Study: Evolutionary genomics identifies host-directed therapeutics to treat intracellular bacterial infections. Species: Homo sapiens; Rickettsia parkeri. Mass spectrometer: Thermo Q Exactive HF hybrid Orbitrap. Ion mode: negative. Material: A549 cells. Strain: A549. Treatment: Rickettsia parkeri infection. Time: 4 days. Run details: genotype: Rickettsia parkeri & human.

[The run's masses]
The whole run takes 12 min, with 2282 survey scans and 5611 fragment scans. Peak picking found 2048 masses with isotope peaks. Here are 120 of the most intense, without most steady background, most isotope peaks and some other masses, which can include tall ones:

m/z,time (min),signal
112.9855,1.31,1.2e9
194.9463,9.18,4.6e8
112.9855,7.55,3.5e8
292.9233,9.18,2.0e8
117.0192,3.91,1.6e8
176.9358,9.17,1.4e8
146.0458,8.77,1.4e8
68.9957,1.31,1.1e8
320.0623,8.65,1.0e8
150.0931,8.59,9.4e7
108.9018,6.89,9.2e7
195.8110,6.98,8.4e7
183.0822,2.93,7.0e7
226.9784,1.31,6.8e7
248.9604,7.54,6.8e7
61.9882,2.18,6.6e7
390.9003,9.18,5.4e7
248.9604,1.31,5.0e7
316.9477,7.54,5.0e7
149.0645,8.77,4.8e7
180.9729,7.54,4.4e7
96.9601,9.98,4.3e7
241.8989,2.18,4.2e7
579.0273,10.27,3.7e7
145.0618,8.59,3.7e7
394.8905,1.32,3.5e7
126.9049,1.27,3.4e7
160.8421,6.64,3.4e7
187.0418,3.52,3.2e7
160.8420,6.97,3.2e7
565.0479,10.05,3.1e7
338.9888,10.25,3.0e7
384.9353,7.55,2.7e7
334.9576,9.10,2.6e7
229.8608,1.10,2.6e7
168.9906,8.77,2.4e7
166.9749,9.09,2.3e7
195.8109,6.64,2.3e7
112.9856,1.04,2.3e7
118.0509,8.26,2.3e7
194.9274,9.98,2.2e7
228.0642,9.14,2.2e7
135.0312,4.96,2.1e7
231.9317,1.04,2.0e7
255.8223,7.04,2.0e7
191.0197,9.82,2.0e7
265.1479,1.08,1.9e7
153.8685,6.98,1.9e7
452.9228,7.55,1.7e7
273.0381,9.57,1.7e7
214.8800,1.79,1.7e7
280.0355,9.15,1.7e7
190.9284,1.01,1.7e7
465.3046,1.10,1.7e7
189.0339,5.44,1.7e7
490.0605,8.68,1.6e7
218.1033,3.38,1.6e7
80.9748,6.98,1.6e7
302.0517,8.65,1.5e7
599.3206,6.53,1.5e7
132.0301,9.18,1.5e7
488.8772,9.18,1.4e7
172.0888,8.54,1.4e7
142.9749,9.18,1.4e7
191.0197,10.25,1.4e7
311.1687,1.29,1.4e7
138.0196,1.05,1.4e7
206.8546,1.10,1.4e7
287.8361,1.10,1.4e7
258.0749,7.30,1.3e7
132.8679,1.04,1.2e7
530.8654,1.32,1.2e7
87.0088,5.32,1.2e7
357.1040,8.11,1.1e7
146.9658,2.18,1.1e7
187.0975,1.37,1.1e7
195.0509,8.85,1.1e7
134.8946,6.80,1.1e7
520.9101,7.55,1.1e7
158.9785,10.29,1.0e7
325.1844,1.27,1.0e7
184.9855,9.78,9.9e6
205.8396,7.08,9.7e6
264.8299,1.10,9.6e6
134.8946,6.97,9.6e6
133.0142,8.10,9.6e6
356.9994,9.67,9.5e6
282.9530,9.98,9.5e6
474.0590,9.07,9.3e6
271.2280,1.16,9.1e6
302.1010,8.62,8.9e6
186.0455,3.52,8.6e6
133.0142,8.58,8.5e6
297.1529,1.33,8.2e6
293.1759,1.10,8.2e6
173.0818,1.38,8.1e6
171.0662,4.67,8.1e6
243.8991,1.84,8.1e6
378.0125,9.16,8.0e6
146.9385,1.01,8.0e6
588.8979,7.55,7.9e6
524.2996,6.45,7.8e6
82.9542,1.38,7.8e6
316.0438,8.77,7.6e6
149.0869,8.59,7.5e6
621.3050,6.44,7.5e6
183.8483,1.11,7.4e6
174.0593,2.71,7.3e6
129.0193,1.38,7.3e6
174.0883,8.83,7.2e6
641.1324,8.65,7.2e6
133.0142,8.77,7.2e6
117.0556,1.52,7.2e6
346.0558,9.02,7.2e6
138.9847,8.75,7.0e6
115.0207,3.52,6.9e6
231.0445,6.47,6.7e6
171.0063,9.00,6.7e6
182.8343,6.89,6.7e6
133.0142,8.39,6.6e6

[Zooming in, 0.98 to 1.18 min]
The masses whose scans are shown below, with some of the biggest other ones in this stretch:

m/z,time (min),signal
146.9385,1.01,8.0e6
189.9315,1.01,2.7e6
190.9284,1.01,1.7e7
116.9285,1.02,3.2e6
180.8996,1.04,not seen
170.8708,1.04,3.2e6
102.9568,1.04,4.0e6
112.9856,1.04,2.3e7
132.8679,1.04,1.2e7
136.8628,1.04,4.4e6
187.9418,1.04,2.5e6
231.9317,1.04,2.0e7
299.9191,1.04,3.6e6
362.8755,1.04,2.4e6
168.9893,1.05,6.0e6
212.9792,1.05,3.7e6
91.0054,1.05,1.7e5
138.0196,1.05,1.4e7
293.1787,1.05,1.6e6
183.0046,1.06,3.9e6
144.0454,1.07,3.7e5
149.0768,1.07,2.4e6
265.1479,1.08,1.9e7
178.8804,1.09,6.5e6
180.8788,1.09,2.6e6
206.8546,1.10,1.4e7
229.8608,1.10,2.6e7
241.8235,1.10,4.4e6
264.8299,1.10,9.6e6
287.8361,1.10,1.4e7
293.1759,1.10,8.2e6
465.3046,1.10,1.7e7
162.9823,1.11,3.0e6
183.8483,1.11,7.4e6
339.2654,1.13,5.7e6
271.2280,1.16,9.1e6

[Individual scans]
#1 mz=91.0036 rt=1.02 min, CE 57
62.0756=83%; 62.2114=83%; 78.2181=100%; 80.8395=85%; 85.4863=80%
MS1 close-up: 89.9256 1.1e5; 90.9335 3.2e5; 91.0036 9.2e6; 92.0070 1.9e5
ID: Tentative composition C2H3O4-. A better scan would help confirm this.

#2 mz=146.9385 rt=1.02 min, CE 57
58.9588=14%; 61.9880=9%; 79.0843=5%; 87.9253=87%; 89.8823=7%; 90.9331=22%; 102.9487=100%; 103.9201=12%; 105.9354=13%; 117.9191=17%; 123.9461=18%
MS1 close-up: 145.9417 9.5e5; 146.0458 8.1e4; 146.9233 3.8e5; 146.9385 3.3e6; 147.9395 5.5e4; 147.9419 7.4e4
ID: Reads as inorganic or metal-containing ion.

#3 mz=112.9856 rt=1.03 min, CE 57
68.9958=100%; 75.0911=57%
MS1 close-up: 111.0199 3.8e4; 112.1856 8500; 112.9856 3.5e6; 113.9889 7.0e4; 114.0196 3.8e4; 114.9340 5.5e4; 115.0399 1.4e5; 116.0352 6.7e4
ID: [M-H]- of C2HF3O2, probably Trifluoroacetic acid, O=C(O)C(F)(F)F. Class: Carboxylic acids and derivatives. A better scan would help confirm this.
Peaks: m/z 68.9958 CF3- (loss of CO2)
Candidates for C2HF3O2 [M-H]-, with the chance of each: Trifluoroacetic acid, O=C(O)C(F)(F)F (0.77); none of these (0.23)

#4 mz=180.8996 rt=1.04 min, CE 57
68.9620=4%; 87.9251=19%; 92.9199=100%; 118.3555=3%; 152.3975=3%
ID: Reads as inorganic or metal-containing ion. A better scan would help confirm this.

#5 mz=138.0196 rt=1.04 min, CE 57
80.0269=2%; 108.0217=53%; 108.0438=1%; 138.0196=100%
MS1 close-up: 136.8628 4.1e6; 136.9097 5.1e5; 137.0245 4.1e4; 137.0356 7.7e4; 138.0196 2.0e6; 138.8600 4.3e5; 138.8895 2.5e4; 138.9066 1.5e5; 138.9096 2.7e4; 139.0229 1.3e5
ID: Ion C6H4NO3-, likely [M-H]- of C6H5NO3; structure open.

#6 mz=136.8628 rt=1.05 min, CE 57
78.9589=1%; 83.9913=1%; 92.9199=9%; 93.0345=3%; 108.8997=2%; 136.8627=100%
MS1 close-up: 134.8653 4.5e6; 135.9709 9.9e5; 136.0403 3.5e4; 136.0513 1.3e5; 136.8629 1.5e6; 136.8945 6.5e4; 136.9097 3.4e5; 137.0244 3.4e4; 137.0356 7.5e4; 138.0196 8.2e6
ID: Reads as inorganic or metal-containing ion. A better scan would help confirm this.

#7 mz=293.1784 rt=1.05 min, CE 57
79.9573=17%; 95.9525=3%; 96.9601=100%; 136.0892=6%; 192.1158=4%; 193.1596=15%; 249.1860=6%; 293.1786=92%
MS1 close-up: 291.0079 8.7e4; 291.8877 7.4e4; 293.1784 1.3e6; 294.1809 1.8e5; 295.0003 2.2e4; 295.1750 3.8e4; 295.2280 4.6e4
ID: [M-H]- of C14H30O4S; a weak lead is Myristyl sulfate, CCCCCCCCCCCCCCOS(=O)(=O)O or something close to it. Class: Organic sulfuric acids and derivatives.
Peaks: m/z 293.1786 C14H29O4S- precursor; m/z 193.1596 C13H21O-; m/z 96.9601 HO4S-

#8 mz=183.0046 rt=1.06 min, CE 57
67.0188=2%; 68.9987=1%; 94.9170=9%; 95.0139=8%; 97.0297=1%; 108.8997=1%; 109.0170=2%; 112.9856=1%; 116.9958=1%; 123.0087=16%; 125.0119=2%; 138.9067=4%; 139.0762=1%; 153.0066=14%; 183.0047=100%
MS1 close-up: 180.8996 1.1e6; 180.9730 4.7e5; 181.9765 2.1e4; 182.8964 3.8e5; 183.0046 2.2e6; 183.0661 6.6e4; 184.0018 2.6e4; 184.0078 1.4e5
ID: Composition C6H3N2O5-; not identified further.

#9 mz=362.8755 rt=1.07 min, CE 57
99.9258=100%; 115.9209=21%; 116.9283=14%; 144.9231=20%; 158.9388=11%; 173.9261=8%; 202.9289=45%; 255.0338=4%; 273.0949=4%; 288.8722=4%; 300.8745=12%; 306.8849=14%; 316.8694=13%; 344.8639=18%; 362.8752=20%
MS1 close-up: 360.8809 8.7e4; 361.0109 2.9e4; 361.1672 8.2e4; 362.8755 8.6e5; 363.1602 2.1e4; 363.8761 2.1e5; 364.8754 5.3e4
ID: Reads as inorganic or metal-containing ion.

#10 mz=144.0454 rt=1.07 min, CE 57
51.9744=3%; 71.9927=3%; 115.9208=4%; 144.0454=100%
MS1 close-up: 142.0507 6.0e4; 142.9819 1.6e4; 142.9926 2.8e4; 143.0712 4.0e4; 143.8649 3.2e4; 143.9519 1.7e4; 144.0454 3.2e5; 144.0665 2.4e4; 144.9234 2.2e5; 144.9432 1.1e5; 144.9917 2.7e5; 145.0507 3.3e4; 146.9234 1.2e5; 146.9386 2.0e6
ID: Tentative composition C9H6NO-.

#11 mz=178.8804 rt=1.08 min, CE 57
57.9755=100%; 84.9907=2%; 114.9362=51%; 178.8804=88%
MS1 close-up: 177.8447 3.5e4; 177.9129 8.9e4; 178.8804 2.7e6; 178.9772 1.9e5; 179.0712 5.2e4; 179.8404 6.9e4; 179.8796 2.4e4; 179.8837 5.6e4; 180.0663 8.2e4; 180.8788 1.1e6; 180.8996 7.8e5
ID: Reads as inorganic or metal-containing ion.

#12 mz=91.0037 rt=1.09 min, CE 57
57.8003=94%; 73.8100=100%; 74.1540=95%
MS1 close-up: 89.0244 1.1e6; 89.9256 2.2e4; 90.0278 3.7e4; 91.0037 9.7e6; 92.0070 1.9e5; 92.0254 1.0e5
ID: Tentative composition C2H3O4-. A better scan would help confirm this. Some main peaks are unassigned, so the spectrum may be mixed.

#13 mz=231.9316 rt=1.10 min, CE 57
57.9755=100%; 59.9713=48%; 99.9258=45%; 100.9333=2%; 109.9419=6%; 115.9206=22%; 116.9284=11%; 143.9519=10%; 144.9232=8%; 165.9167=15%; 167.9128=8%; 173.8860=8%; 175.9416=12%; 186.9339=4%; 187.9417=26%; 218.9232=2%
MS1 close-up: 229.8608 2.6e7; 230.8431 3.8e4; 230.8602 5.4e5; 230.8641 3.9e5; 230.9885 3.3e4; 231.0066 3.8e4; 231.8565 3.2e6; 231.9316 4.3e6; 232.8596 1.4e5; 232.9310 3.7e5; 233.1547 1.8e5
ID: Reads as inorganic or metal-containing ion.

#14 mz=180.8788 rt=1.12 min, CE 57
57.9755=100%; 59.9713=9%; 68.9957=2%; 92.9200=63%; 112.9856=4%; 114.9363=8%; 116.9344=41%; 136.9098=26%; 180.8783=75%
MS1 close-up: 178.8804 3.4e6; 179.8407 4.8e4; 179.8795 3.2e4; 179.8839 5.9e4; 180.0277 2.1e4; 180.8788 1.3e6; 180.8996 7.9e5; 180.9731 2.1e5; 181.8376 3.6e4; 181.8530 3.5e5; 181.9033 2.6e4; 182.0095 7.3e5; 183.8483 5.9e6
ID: Reads as inorganic or metal-containing ion.

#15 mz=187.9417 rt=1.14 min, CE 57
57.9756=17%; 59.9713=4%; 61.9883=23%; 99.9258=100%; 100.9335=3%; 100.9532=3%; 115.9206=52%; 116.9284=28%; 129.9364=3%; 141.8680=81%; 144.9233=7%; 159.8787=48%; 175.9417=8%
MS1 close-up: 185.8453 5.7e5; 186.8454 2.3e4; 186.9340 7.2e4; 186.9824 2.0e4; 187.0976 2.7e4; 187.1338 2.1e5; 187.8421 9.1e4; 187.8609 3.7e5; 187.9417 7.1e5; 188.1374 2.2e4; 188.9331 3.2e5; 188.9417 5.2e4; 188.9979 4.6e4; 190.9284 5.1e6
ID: Reads as inorganic or metal-containing ion.

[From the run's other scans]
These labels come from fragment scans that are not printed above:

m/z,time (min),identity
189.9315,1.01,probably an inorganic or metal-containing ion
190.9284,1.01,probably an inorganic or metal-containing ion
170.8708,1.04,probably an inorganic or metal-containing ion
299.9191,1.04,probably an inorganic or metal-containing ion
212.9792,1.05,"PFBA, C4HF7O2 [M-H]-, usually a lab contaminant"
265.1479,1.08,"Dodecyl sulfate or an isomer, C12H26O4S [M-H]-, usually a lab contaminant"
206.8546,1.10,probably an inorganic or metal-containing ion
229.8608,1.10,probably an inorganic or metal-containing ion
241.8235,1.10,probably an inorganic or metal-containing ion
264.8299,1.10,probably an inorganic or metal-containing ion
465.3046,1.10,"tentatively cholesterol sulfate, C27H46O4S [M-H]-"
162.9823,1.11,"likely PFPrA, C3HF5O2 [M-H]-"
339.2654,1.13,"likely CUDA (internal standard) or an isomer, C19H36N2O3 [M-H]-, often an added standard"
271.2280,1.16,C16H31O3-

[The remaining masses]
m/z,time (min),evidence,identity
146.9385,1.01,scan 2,probably an inorganic or metal-containing ion
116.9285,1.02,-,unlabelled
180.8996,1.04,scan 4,"probably an inorganic or metal-containing ion (not in the survey scan, so doubtful)"
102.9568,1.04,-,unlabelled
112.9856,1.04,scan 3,"likely Trifluoroacetic acid, C2HF3O2 [M-H]-, usually a lab contaminant"
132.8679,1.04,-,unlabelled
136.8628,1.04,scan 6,probably an inorganic or metal-containing ion
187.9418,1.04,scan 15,probably an inorganic or metal-containing ion
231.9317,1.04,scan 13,probably an inorganic or metal-containing ion
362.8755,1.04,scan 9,probably an inorganic or metal-containing ion
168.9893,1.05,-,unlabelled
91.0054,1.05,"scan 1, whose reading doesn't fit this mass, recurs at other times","unlabelled (perhaps background, or a peak's tail)"
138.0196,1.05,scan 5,probably C6H5NO3 [M-H]-
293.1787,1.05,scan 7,"tentatively Myristyl sulfate or an isomer, C14H30O4S [M-H]-, usually a lab contaminant"
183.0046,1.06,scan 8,probably C6H3N2O5-
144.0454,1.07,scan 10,tentatively C9H6NO-
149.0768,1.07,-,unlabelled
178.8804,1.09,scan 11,probably an inorganic or metal-containing ion
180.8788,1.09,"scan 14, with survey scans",probably an isotope peak of 178.8804
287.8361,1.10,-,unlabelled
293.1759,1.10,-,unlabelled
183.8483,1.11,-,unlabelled